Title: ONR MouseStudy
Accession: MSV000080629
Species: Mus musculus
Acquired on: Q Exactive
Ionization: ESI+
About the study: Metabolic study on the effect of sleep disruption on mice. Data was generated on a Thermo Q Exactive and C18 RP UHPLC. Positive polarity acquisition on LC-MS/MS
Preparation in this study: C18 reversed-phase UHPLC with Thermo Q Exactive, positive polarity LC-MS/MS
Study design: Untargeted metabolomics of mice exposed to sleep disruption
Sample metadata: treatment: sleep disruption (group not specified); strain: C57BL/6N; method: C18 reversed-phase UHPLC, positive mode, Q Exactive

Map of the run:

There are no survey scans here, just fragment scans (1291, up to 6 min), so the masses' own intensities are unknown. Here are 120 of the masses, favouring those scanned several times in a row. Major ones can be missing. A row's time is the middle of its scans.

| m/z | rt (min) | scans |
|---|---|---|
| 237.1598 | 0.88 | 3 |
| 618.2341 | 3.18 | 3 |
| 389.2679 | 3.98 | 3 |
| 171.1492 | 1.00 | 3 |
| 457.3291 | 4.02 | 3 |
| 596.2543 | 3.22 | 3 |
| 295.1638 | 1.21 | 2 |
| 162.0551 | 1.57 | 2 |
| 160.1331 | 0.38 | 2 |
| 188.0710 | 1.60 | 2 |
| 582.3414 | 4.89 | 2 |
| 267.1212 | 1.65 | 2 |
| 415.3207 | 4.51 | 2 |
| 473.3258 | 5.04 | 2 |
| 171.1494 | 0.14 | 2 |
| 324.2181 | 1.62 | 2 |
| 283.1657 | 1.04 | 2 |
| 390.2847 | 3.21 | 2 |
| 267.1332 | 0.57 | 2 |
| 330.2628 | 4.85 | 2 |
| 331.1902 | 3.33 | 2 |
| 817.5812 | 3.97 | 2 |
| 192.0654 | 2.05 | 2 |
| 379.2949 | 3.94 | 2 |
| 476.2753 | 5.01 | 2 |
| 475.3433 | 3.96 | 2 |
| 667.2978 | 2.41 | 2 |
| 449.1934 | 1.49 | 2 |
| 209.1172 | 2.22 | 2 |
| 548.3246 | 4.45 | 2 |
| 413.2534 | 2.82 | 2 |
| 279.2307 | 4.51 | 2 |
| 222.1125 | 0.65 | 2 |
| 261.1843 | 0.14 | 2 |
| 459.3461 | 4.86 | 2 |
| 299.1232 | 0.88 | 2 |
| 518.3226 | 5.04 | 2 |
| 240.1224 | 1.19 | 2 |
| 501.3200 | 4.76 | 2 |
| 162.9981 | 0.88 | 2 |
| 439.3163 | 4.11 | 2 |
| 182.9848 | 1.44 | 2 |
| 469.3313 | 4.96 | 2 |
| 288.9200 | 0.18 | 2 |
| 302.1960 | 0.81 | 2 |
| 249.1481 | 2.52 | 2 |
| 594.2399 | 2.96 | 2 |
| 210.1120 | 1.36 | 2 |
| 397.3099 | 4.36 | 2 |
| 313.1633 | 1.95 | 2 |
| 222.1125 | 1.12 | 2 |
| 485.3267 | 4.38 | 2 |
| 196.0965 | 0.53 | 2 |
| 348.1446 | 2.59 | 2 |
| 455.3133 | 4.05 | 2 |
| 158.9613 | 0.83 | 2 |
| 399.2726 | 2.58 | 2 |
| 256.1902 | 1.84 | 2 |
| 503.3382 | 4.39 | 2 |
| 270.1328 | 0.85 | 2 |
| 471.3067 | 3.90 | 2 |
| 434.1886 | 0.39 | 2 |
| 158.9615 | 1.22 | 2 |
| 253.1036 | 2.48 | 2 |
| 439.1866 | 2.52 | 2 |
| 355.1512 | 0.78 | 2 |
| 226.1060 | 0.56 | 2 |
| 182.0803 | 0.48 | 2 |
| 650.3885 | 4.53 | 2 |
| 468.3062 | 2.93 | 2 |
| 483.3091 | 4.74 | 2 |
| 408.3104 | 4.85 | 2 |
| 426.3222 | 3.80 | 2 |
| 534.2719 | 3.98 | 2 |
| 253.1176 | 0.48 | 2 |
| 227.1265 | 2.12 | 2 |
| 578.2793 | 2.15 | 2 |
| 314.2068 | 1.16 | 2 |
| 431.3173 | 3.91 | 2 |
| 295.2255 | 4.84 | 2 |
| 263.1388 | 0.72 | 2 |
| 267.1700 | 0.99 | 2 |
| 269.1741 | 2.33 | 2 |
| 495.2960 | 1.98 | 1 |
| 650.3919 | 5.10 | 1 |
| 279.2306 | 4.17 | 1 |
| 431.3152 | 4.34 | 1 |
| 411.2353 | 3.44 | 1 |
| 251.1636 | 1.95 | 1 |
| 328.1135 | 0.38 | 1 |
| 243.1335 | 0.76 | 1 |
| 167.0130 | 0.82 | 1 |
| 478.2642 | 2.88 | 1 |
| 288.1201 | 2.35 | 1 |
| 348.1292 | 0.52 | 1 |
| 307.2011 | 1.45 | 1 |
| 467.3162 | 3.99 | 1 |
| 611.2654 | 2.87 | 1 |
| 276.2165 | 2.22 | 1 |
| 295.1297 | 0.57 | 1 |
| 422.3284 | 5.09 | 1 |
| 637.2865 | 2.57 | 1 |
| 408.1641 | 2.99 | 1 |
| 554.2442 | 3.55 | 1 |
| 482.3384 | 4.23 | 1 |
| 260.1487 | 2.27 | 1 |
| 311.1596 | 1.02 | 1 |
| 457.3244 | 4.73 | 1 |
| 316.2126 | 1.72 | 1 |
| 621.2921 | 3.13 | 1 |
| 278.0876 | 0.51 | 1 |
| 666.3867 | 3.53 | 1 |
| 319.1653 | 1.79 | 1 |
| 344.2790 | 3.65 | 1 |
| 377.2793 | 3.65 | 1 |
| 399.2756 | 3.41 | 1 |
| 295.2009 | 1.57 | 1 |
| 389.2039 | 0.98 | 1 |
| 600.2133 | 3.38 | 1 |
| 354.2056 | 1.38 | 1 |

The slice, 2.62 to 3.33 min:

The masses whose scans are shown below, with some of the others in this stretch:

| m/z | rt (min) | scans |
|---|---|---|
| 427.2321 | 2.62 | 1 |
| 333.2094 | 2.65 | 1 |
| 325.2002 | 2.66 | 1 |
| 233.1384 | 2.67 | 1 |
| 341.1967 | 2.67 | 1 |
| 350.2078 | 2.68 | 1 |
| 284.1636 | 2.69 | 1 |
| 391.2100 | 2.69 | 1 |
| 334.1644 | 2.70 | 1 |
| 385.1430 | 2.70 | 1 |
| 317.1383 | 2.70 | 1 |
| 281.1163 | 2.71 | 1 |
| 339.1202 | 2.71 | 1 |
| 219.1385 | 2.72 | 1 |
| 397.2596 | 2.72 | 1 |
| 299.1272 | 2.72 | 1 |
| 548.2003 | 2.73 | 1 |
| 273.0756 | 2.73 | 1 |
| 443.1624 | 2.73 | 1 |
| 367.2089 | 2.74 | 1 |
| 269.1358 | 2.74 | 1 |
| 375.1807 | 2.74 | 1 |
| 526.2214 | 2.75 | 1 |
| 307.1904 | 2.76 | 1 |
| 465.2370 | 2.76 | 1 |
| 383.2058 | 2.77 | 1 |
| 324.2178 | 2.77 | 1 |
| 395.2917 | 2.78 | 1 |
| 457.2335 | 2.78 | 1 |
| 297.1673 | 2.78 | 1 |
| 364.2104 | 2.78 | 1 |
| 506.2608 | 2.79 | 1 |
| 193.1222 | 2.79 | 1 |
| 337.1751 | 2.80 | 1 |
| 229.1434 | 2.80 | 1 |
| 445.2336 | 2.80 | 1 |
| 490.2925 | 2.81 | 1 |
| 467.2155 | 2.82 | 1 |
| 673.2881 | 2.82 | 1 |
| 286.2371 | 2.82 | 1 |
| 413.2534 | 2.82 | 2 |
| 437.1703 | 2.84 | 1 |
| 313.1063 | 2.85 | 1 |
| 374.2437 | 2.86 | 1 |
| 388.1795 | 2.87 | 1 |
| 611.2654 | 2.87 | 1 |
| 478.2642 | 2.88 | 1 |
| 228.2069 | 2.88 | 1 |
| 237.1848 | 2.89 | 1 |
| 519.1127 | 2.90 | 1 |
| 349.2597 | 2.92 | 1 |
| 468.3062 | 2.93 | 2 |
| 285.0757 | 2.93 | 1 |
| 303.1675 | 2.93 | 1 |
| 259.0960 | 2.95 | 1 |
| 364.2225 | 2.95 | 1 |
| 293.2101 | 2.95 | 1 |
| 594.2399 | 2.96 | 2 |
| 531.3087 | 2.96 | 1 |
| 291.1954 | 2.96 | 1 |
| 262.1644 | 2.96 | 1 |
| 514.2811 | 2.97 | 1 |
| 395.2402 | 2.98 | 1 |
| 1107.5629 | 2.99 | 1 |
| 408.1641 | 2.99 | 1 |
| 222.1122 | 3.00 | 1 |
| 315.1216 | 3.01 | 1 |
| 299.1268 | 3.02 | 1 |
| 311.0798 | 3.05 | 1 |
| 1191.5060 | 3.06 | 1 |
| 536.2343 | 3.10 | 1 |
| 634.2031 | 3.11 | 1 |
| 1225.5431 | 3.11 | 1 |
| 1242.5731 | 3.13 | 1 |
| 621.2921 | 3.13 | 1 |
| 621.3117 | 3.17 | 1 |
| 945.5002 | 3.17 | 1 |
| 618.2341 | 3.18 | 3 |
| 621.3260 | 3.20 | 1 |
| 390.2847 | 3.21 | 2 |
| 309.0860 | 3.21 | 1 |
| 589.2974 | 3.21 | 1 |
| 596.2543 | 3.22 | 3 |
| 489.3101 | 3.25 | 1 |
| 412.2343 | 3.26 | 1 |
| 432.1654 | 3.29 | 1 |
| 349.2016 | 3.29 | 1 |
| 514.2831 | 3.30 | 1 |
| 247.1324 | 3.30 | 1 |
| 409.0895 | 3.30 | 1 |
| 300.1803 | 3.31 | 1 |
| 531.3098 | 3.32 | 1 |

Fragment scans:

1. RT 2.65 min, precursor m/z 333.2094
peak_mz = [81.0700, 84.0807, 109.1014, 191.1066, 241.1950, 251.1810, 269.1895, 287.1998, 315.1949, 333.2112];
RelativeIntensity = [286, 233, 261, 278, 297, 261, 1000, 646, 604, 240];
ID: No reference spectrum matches. No confident formula. Fragments with one fitting formula: 109.1014 C8H13+, 84.0807 C5H10N+, 81.0700 C6H9+.

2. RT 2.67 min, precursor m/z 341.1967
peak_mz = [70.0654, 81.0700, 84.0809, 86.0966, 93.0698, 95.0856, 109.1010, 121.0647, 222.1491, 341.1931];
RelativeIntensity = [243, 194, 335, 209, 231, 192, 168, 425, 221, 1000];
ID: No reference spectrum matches. Tentative formulas, best first: C19H25N4O2+, score 0.87. Top candidate: [M+H]+ of C19H24N4O2. Assuming C19H25N4O2+: fragment formulas: 222.1491 C13H20NO2+, 121.0647 C8H9O+, 109.1010 C8H13+, 95.0856 C7H11+, 93.0698 C7H9+, 86.0966 C5H12N+, 84.0809 C5H10N+, 81.0700 C6H9+, 70.0654 C4H8N+.

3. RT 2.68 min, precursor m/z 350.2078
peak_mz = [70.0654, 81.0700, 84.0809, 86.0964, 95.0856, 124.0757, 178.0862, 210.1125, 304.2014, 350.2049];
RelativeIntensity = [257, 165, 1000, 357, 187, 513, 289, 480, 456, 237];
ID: Ion formula probably C18H28N3O4+.
Assigned peaks:
- 70.0654 C4H8N+
- 81.0700 C6H9+
- 84.0809 C5H10N+
- 86.0964 C5H12N+
- 95.0856 C7H11+
- 124.0757 C7H10NO+
- 178.0862 C10H12NO2+ loss of C8H16N2O2
- 210.1125 C11H16NO3+ loss of C7H12N2O
- 304.2014 C17H26N3O2+ loss of CH2O2
- 350.2049 precursor

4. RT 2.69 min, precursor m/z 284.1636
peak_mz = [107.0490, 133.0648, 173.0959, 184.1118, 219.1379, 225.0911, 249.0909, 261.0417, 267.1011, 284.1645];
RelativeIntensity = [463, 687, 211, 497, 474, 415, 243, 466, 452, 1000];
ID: Ion formula probably C18H22NO2+. A better scan would help confirm this.
Assigned peaks:
- 107.0490 C7H7O+ loss of C11H15NO
- 133.0648 C9H9O+ loss of C9H13NO
- 173.0959 C12H13O+ loss of C6H9NO
- 184.1118 C13H14N+ loss of C5H8O2
- 219.1379 C14H19O2+ loss of C4H3N
- 225.0911 C15H13O2+ loss of C3H9N
- 284.1645 precursor

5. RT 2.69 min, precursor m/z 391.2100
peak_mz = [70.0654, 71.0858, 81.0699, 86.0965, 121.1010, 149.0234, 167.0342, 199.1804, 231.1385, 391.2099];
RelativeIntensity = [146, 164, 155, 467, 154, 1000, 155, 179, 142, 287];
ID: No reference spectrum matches. No confident formula. Fragments with one fitting formula: 86.0965 C5H12N+, 81.0699 C6H9+, 71.0858 C5H11+, 70.0654 C4H8N+.

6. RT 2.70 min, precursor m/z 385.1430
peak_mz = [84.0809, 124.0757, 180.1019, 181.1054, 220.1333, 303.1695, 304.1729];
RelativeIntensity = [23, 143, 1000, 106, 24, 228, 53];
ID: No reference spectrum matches. Tentative formulas, best first: C17H25N2O6S+, score 0.34.

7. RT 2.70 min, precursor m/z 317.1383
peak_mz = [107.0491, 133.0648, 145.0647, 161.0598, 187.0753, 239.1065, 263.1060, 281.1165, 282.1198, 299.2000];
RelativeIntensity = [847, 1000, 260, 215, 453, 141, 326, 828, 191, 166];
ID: C18H21O5+; most likely C18H20O5 as [M+H]+. No structure assigned.
Assigned peaks:
- 107.0491 C7H7O+
- 133.0648 C9H9O+ loss of C9H12O4
- 145.0647 C10H9O+ loss of C8H12O4
- 161.0598 C10H9O2+ loss of C8H12O3
- 187.0753 C12H11O2+ loss of C6H10O3
- 239.1065 C16H15O2+ loss of C2H6O3
- 263.1060 C18H15O2+ loss of 3 H2O
- 281.1165 C18H17O3+ loss of 2 H2O

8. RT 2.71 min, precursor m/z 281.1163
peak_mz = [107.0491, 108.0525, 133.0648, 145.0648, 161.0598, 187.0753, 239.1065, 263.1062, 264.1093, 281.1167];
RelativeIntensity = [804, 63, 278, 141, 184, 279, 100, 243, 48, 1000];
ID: Comes out with scan 7, and the two masses fit one molecule, C18H20O5, as [M+H]+ there and [M+H-2H2O]+ here. That would make the ion C18H17O3+.
Possible structures (probability):
- Enterolactone, O=C1OCC(Cc2cccc(O)c2)C1Cc1cccc(O)c1 as [M+H-H2O]+ 24%
- O=CC(=Cc1ccc(O)cc1)CC=Cc1ccc(O)cc1 as [M+H]+ 9%
- none of these 67%
Assigned peaks:
- 107.0491 C7H7O+ loss of C11H10O2
- 133.0648 C9H9O+ loss of C9H8O2
- 145.0648 C10H9O+ loss of C8H8O2
- 161.0598 C10H9O2+ loss of C8H8O
- 187.0753 C12H11O2+ loss of C6H6O
- 239.1065 C16H15O2+ loss of C2H2O
- 263.1062 C18H15O2+ loss of H2O
- 281.1167 precursor

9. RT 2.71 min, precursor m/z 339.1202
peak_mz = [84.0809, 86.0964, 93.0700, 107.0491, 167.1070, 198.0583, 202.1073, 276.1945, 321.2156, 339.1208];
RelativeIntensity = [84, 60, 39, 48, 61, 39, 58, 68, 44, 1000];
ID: Comes out with scan 7, and together they fit one molecule, C18H20O5, as [M+H]+ there and [M+Na]+ here. Without that clue: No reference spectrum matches. No confident formula. Fragments with one fitting formula: 93.0700 C7H9+, 86.0964 C5H12N+, 84.0809 C5H10N+.

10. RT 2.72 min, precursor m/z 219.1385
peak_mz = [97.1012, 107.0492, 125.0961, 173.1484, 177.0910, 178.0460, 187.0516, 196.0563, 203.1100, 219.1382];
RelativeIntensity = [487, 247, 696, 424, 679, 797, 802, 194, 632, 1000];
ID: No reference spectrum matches. No confident formula. Precursor loses C3H6 to 177.0910. Fragments with one fitting formula: 97.1012 C7H13+.

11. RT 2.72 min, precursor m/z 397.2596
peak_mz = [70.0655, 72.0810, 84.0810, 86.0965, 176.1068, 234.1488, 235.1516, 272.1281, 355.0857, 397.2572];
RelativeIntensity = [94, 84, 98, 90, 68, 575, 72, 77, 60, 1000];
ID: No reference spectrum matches. Tentative formulas, best first: C23H33N4O2+, score 0.16. Fragments with one fitting formula: 86.0965 C5H12N+, 84.0810 C5H10N+, 72.0810 C4H10N+, 70.0655 C4H8N+.

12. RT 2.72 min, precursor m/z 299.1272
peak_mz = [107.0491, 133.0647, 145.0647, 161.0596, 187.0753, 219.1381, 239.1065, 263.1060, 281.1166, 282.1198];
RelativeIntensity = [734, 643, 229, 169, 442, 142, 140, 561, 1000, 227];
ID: Comes out with scan 7, and together they fit one molecule, C18H20O5, as [M+H]+ there and [M+H-H2O]+ here. From this scan alone: Level 3: C18H18O4 | [M+H]+ | Enterolactone or isomer | c1ccc(CC2COC(=O)C2Cc2cccc(O)c2)cc1O. Class: Lignans, neolignans and related compounds > Furanoid lignans.
Assigned peaks:
- 107.0491 C7H7O+ loss of C11H12O3
- 133.0647 C9H9O+ loss of C9H10O3
- 145.0647 C10H9O+ loss of C8H10O3
- 161.0596 C10H9O2+ loss of C8H10O2
- 187.0753 C12H11O2+ loss of C6H8O2
- 239.1065 C16H15O2+ loss of C2H4O2
- 263.1060 C18H15O2+ loss of 2 H2O
- 281.1166 C18H17O3+ loss of H2O

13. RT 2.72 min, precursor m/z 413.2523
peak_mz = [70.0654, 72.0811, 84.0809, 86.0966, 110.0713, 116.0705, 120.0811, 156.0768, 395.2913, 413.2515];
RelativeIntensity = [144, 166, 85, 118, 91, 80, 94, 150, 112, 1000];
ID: Ion formula probably C23H33N4O3+. A better scan would help confirm this.
Assigned peaks:
- 70.0654 C4H8N+
- 72.0811 C4H10N+
- 84.0809 C5H10N+
- 86.0966 C5H12N+
- 110.0713 C5H8N3+
- 116.0705 C5H10NO2+
- 120.0811 C8H10N+
- 156.0768 C6H10N3O2+
- 413.2515 precursor

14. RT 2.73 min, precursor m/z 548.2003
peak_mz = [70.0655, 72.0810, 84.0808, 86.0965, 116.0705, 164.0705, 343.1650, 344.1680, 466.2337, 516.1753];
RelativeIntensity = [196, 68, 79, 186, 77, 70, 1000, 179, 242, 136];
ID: C29H30N3O8+; most likely C29H29N3O8 as [M+H]+. No structure assigned. Likely class: Carboxylic acids and derivatives. A better scan would help confirm this.
Possible structures for C29H29N3O8 [M+H]+ (probability):
- CC(=O)NC1Cc2ccc(cc2)Oc2cc(ccc2O)CC(C(=O)O)N=C(O)C(Cc2ccc(O)cc2)N=C1O 14%
- CC(=O)NC1Cc2cccc(c2)Oc2cc(ccc2O)CC(C(=O)O)NC(=O)C(Cc2ccc(O)cc2)NC1=O 13%
- none of these 73%
Assigned peaks:
- 70.0655 C4H8N+
- 72.0810 C4H10N+
- 84.0808 C5H10N+
- 86.0965 C5H12N+
- 116.0705 C5H10NO2+
- 164.0705 C9H10NO2+
- 343.1650 C19H23N2O4+
- 516.1753 C28H26N3O7+ loss of CH4O

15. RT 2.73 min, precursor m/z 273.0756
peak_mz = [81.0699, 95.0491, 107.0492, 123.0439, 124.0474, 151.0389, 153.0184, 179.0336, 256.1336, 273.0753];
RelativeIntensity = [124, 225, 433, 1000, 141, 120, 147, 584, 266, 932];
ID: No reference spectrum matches. No confident formula.

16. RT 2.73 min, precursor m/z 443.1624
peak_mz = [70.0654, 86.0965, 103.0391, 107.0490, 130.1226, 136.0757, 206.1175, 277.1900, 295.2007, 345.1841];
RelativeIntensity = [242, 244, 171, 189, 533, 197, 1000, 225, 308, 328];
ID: C16H32N2O8PS+; most likely C16H31N2O8PS as [M+H]+. No structure assigned. A better scan would help confirm this.
Assigned peaks:
- 70.0654 C4H8N+
- 86.0965 C5H12N+
- 103.0391 C4H7O3+
- 107.0490 C7H7O+
- 130.1226 C7H16NO+
- 136.0757 C8H10NO+
- 206.1175 C12H16NO2+
- 345.1841 C16H29N2O4S+ loss of H3PO4

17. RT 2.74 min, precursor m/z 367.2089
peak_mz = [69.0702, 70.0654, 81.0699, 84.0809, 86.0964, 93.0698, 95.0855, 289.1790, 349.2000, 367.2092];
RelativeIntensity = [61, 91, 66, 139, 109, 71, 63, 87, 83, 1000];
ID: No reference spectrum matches. No confident formula. Precursor loses H2O to 349.2000. Fragments with one fitting formula: 95.0855 C7H11+, 93.0698 C7H9+, 86.0964 C5H12N+, 84.0809 C5H10N+, 81.0699 C6H9+, 70.0654 C4H8N+, 69.0702 C5H9+.

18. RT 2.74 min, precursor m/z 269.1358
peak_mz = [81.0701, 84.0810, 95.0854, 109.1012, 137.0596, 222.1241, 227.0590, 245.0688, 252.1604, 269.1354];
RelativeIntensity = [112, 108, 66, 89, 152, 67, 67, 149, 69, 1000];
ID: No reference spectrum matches. No confident formula. Fragments with one fitting formula: 109.1012 C8H13+, 95.0854 C7H11+, 84.0810 C5H10N+, 81.0701 C6H9+.

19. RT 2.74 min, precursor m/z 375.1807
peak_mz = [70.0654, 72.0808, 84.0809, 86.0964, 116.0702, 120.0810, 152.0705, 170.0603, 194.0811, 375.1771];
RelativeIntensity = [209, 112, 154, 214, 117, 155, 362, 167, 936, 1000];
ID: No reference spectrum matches. Tentative formulas, best first: C22H23N4O2+, score 0.48. Fragments with one fitting formula: 120.0810 C8H10N+, 116.0702 C5H10NO2+, 86.0964 C5H12N+, 84.0809 C5H10N+, 72.0808 C4H10N+, 70.0654 C4H8N+.

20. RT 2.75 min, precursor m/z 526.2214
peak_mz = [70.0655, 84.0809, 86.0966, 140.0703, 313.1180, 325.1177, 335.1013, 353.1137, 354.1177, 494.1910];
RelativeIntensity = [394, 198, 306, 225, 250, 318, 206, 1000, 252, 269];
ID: Ion formula probably C27H32N3O8+.
Assigned peaks:
- 70.0655 C4H8N+
- 84.0809 C5H10N+
- 86.0966 C5H12N+
- 140.0703 C7H10NO2+
- 313.1180 C17H17N2O4+
- 325.1177 C18H17N2O4+
- 335.1013 C19H15N2O4+ loss of C8H17NO4
- 353.1137 C19H17N2O5+ loss of C8H15NO3
- 494.1910 C26H28N3O7+ loss of CH4O

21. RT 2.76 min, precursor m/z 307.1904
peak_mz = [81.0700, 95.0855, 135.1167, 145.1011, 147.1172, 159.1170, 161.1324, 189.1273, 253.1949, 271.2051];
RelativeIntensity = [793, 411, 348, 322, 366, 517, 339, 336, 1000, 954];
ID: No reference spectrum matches. No confident formula. Precursor loses C6H10O4 to 161.1324. Fragments with one fitting formula: 161.1324 C12H17+, 159.1170 C12H15+, 147.1172 C11H15+, 145.1011 C11H13+, 135.1167 C10H15+, 95.0855 C7H11+, 81.0700 C6H9+.

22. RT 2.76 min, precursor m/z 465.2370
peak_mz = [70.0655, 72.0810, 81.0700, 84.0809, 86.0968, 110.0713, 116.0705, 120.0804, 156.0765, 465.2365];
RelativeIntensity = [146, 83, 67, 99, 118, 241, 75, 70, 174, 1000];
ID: Ion formula probably C25H34N2NaO5+. Another ion of the same compound would help confirm this.
Assigned peaks:
- 70.0655 C4H8N+
- 72.0810 C4H10N+
- 81.0700 C6H9+
- 84.0809 C5H10N+
- 86.0968 C5H12N+
- 116.0705 C5H10NO2+
- 120.0804 C8H10N+
- 465.2365 precursor

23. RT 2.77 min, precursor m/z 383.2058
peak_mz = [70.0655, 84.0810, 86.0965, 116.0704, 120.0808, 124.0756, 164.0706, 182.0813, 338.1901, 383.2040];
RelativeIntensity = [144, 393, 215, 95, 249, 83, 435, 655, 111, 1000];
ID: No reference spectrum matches. No confident formula. Fragments with one fitting formula: 120.0808 C8H10N+, 116.0704 C5H10NO2+, 86.0965 C5H12N+, 84.0810 C5H10N+, 70.0655 C4H8N+.

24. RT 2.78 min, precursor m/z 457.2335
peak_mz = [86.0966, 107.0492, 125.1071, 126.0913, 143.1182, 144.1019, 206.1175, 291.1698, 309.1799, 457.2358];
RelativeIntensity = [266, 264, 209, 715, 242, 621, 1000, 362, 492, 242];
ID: Ion formula probably C25H33N2O6+.
Possible structures for C25H32N2O6 [M+H]+ (probability):
- O=C(O)CCCN(CCCNC(=O)CCc1ccc(O)cc1)C(=O)CCc1ccc(O)cc1 (in silico) 12%
- none of these 88%
Assigned peaks:
- 86.0966 C5H12N+
- 107.0492 C7H7O+
- 125.1071 C7H13N2+
- 126.0913 C7H12NO+
- 143.1182 C7H15N2O+
- 144.1019 C7H14NO2+
- 206.1175 C12H16NO2+
- 291.1698 C16H23N2O3+ loss of C9H10O3
- 309.1799 C16H25N2O4+ loss of C9H8O2
- 457.2358 precursor

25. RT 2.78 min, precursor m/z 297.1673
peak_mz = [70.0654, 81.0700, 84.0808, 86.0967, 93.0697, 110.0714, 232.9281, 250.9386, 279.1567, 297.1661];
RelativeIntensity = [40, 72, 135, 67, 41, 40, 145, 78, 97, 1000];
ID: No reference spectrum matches. No confident formula. Precursor loses H2O to 279.1567. Fragments with one fitting formula: 93.0697 C7H9+, 86.0967 C5H12N+, 84.0808 C5H10N+, 81.0700 C6H9+, 70.0654 C4H8N+.

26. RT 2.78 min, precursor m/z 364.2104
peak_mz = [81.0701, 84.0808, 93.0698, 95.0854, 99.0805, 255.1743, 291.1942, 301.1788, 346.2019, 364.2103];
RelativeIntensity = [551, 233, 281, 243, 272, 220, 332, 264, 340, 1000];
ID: Ion formula probably C20H30NO5+. A better scan would help confirm this.
Assigned peaks:
- 81.0701 C6H9+
- 84.0808 C5H10N+
- 93.0698 C7H9+
- 95.0854 C7H11+
- 99.0805 C6H11O+
- 255.1743 C18H23O+ loss of C2H7NO4
- 291.1942 C18H27O3+ loss of C2H3NO2
- 301.1788 C19H25O3+ loss of CH5NO2
- 346.2019 C20H28NO4+ loss of H2O
- 364.2103 precursor

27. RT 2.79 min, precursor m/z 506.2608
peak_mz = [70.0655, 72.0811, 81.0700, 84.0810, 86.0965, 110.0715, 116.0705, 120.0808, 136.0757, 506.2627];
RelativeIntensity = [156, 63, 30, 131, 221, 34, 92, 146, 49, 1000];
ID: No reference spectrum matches. Tentative formulas, best first: C23H40NO11+, score 0.34. Fragments with one fitting formula: 120.0808 C8H10N+, 116.0705 C5H10NO2+, 86.0965 C5H12N+, 84.0810 C5H10N+, 81.0700 C6H9+, 72.0811 C4H10N+, 70.0655 C4H8N+.

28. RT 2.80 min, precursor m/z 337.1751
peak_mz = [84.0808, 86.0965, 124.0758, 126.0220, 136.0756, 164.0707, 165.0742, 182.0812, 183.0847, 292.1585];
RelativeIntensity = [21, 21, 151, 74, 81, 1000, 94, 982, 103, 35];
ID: Ion formula probably C17H25N2O5+. Another ion of the same compound would help confirm this.
Assigned peaks:
- 124.0758 C7H10NO+
- 136.0756 C8H10NO+
- 164.0707 C9H10NO2+ loss of C8H15NO3
- 182.0812 C9H12NO3+ loss of C8H13NO2

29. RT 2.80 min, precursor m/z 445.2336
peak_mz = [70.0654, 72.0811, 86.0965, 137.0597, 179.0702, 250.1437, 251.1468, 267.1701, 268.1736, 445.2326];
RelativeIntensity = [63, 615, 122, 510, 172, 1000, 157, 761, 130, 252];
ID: [M+H]+ of C24H32N2O6; best candidate, uncertain: JBIR-94, COc1cc(CCC(=O)NCCCCNC(=O)CCc2ccc(O)c(OC)c2)ccc1O. Likely class: Phenols.
Possible structures for C24H32N2O6 [M+H]+ (probability):
- JBIR-94, COc1cc(CCC(=O)NCCCCNC(=O)CCc2ccc(O)c(OC)c2)ccc1O 69%
- none of these 31%
Assigned peaks:
- 70.0654 C4H8N+
- 72.0811 C4H10N+
- 86.0965 C5H12N+
- 137.0597 C8H9O2+
- 179.0702 C10H11O3+
- 250.1437 C14H20NO3+ loss of C10H13NO3
- 267.1701 C14H23N2O3+ loss of C10H10O3
- 445.2326 precursor

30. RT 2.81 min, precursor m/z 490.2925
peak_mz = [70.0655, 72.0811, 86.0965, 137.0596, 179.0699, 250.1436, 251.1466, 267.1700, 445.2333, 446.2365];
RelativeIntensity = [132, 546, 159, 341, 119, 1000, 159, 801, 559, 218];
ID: Ion formula probably C26H40N3O6+.
Assigned peaks:
- 70.0655 C4H8N+
- 72.0811 C4H10N+
- 86.0965 C5H12N+
- 137.0596 C8H9O2+
- 179.0699 C10H11O3+
- 250.1436 C14H20NO3+
- 267.1700 C14H23N2O3+
- 445.2333 C24H33N2O6+ loss of C2H7N

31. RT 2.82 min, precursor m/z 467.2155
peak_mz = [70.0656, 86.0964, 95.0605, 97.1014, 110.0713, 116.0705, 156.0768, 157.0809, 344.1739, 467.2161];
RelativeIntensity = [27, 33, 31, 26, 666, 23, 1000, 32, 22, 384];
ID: Appears at about the same time as scan 29, and the two masses fit one molecule, C24H32N2O6, as [M+H]+ there and [M+Na]+ here. That would make the ion C24H32N2NaO6+.

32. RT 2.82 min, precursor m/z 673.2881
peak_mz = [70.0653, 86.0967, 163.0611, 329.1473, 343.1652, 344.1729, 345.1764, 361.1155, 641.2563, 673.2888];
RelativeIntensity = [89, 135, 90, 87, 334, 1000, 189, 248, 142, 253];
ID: Ion formula probably C34H42N4NaO9+. A better scan would help confirm this.
Assigned peaks:
- 70.0653 C4H8N+
- 86.0967 C5H12N+
- 344.1729 C20H23N3NaO+
- 641.2563 C33H38N4NaO8+ loss of CH4O
- 673.2888 precursor

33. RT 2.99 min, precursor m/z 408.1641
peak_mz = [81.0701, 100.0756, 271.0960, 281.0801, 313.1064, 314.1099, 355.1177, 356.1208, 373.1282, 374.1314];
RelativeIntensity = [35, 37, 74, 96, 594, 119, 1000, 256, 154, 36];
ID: C20H26NO8+; most likely C20H22O8 as [M+NH4]+. No structure assigned.
Possible structures for C20H22O8 [M+NH4]+ (probability):
- COc1cc(CCC(=O)O)cc(-c2cc(CCC(=O)O)cc(OC)c2O)c1O 43%
- COc1ccc(-c2c(C(=O)O)cc(OC)c(OC)c2OC)c(CCC(=O)O)c1 5%
- none of these 52%
Assigned peaks:
- 271.0960 C16H15O4+ loss of C4H11NO4
- 281.0801 C17H13O4+
- 313.1064 C18H17O5+
- 355.1177 C20H19O6+ loss of 2 H2O + NH3
- 373.1282 C20H21O7+ loss of H2O + NH3

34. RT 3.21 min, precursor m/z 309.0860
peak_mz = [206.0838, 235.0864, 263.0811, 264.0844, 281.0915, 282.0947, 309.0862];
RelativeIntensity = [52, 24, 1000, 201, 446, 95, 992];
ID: [M+H]+ of C17H12N2O4, probably Flazin, O=C(O)c1cc2c([nH]c3ccccc32)c(-c2ccc(CO)o2)n1.
Possible structures for C17H12N2O4 [M+H]+ (probability):
- Flazin, O=C(O)c1cc2c([nH]c3ccccc32)c(-c2ccc(CO)o2)n1 75%
- none of these 25%
Assigned peaks:
- 263.0811 C16H11N2O2+ loss of CH2O2
- 281.0915 C16H13N2O3+ loss of CO
- 309.0862 precursor

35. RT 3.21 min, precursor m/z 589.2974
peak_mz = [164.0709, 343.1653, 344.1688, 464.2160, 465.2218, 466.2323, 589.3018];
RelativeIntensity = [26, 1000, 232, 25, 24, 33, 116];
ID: [M+H]+ of C33H40N4O6; best candidate, uncertain: C=CC1=C(C)C(CC2=NC(=Cc3[nH]c(CC4NC(=O)C(C)=C4CC)c(C)c3CCC(=O)O)C(CCC(=O)O)=C2C)NC1=O. Likely class: Tetrapyrroles and derivatives.
Possible structures for C33H40N4O6 [M+H]+ (probability):
- C=CC1=C(C)C(CC2=NC(=Cc3[nH]c(CC4NC(=O)C(C)=C4CC)c(C)c3CCC(=O)O)C(CCC(=O)O)=C2C)NC1=O 54%
- none of these 46%
Assigned peaks:
- 343.1653 C19H23N2O4+
- 589.3018 precursor

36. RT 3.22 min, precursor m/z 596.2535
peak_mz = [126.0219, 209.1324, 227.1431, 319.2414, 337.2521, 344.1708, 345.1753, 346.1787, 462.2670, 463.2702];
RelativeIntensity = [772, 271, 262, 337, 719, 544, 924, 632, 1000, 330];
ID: Tentatively 3-Sulfocholyltaurine, CC(CCC(=O)NCCS(=O)(=O)O)C1CCC2C3C(O)CC4CC(OS(=O)(=O)O)CCC4(C)C3CC(O)C12C or a related isomer (C26H45NO10S2, [M+H]+). Likely class: Steroids and steroid derivatives.
Possible structures for C26H45NO10S2 [M+H]+ (probability):
- 3-Sulfocholyltaurine, CC(CCC(=O)NCCS(=O)(=O)O)C1CCC2C3C(O)CC4CC(OS(=O)(=O)O)CCC4(C)C3CC(O)C12C 14%
- CC(CCC(=O)NCCS(=O)(=O)O)C1CCC2C3C(OS(=O)(=O)O)CC4CC(O)CCC4(C)C3CC(O)C12C 6%
- CC(CCC(=O)NCCS(=O)(=O)O)C1CCC2C3C(OS(=O)(=O)O)C(O)C4CC(O)CCC4(C)C3CCC12C 3%
- none of these 77%
Assigned peaks:
- 126.0219 C2H8NO3S+
- 209.1324 C16H17+
- 227.1431 C16H19O+
- 319.2414 C24H31+
- 337.2521 C24H33O+
- 462.2670 C22H40NO9+ loss of C4H6OS2

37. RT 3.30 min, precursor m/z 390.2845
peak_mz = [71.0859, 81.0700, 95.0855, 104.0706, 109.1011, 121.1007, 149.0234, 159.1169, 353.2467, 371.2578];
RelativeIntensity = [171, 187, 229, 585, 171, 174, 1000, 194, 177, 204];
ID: Ion formula probably C20H40NO6+. The call may need more than this one scan.
Assigned peaks:
- 71.0859 C5H11+
- 81.0700 C6H9+
- 95.0855 C7H11+
- 109.1011 C8H13+
- 149.0234 C8H5O3+
- 159.1169 C12H15+

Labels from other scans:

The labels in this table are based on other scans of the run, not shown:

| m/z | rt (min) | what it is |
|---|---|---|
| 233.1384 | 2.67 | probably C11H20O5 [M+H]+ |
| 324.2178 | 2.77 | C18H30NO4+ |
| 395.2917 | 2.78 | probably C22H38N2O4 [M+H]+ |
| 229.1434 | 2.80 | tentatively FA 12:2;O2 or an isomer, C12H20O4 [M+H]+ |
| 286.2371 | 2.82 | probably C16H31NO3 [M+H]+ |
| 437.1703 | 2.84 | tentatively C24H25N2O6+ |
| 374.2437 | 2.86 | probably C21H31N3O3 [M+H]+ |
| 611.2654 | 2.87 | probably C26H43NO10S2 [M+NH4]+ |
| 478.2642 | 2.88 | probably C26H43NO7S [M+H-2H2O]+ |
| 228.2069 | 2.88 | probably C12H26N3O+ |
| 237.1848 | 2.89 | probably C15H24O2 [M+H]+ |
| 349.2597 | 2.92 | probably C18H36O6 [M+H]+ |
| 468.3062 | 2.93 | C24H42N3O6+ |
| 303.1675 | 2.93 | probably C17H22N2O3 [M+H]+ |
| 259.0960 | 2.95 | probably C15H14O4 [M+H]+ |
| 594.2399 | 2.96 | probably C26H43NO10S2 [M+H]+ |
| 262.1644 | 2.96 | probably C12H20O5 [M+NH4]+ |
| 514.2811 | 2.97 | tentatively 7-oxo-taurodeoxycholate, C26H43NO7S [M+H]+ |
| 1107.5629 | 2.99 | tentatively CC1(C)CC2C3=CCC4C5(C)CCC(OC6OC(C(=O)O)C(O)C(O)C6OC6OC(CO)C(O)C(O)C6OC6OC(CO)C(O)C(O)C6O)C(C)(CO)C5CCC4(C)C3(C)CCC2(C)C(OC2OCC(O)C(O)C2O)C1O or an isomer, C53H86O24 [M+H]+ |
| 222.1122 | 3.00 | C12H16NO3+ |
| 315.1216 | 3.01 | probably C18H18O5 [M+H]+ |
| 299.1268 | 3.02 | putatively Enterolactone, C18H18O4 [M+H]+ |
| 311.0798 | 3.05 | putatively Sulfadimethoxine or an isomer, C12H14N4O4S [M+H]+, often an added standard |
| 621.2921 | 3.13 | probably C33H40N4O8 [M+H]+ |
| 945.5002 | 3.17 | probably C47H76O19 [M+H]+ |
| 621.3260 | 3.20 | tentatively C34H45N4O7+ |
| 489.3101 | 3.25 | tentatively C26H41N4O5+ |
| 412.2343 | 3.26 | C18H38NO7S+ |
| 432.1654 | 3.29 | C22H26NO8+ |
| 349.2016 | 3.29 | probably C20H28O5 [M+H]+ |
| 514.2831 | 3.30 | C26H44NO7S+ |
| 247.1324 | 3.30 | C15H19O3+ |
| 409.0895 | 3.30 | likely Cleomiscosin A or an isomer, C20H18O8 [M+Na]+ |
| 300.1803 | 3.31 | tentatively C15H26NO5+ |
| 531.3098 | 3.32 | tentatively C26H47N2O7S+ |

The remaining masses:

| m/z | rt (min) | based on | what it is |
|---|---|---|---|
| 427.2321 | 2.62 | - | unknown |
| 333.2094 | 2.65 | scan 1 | unknown |
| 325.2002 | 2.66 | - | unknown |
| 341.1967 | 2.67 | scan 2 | unknown |
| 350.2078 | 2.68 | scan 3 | tentatively C18H28N3O4+ |
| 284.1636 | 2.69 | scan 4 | tentatively C18H22NO2+ |
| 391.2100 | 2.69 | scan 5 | unknown |
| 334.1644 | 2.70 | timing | probably [M+NH4]+ of the molecule that gives 317.1383 (C18H20O5) |
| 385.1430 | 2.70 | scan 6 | unknown |
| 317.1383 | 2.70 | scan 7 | probably C18H20O5 [M+H]+ |
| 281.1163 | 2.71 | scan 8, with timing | probably [M+H-H2O]+ of the molecule that gives 299.1272 (tentatively Enterolactone or an isomer) |
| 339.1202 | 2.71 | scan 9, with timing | probably [M+Na]+ of the molecule that gives 317.1383 (C18H20O5) |
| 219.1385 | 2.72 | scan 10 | unknown |
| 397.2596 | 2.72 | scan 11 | unknown |
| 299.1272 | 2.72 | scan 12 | tentatively Enterolactone or an isomer, C18H18O4 [M+H]+ |
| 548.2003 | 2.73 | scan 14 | probably C29H29N3O8 [M+H]+ |
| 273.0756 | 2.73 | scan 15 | unknown |
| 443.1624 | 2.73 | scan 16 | probably C16H31N2O8PS [M+H]+ |
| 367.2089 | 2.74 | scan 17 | unknown |
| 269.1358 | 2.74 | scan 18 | unknown |
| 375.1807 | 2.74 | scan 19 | unknown |
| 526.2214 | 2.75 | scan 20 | tentatively C27H32N3O8+ |
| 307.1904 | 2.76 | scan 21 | unknown |
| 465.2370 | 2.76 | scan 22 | tentatively C25H34N2NaO5+ |
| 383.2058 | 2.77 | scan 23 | unknown |
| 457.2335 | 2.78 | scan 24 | tentatively C25H33N2O6+ |
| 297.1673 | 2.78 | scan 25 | unknown |
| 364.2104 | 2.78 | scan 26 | tentatively C20H30NO5+ |
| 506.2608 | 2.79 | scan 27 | unknown |
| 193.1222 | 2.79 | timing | probably [M+H-2H2O]+ of the molecule that gives 229.1434 (tentatively FA 12:2;O2 or an isomer) |
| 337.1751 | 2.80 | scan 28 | tentatively C17H25N2O5+ |
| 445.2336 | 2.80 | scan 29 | tentatively JBIR-94, C24H32N2O6 [M+H]+ |
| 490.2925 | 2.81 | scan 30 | tentatively C26H40N3O6+ |
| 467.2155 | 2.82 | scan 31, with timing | probably [M+Na]+ of the molecule that gives 445.2336 (tentatively JBIR-94) |
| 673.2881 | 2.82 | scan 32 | tentatively C34H42N4NaO9+ |
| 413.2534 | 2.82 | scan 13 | tentatively C23H33N4O3+ |
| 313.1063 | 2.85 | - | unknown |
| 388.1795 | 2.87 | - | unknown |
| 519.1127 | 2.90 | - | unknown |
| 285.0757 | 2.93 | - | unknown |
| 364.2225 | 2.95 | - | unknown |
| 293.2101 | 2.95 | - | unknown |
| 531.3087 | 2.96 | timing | probably [M+NH4]+ of the molecule that gives 514.2811 (tentatively 7-oxo-taurodeoxycholate) |
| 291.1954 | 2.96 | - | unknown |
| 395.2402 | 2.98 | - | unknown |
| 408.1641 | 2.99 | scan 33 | probably C20H22O8 [M+NH4]+ |
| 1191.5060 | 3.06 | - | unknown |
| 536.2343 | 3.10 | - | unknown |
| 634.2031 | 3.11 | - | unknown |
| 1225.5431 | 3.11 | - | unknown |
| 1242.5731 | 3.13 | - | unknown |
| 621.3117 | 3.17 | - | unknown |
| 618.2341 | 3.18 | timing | probably [M+Na]+ of the molecule that gives 596.2543 (tentatively 3-Sulfocholyltaurine or an isomer) |
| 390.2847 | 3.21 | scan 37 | tentatively C20H40NO6+ |
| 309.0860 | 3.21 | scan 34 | likely Flazin, C17H12N2O4 [M+H]+ |
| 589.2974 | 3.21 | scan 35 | tentatively C=CC1=C(C)C(CC2=NC(=Cc3[nH]c(CC4NC(=O)C(C)=C4CC)c(C)c3CCC(=O)O)C(CCC(=O)O)=C2C)NC1=O, C33H40N4O6 [M+H]+ |
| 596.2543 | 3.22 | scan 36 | tentatively 3-Sulfocholyltaurine or an isomer, C26H45NO10S2 [M+H]+ |

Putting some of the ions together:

- At 2.70 min, 3 masses probably come from one molecule, C18H20O5: 317.1383 [M+H]+, 339.1202 [M+Na]+ and 334.1644 [M+NH4]+.
- At 2.72 min, 2 masses probably come from one molecule, tentatively Enterolactone or an isomer (C18H18O4): 299.1272 [M+H]+ and 281.1163 [M+H-H2O]+.
- At 2.80 min, 2 masses probably come from one molecule, tentatively FA 12:2;O2 or an isomer (C12H20O4): 229.1434 [M+H]+ and 193.1222 [M+H-2H2O]+.
- At 2.80 min, 2 masses probably come from one molecule, tentatively JBIR-94 (C24H32N2O6): 445.2336 [M+H]+ and 467.2155 [M+Na]+.
- At 2.97 min, 2 masses probably come from one molecule, tentatively 7-oxo-taurodeoxycholate (C26H43NO7S): 514.2811 [M+H]+ and 531.3087 [M+NH4]+.
- At 3.22 min, 2 masses probably come from one molecule, tentatively 3-Sulfocholyltaurine or an isomer (C26H45NO10S2): 596.2543 [M+H]+ and 618.2341 [M+Na]+.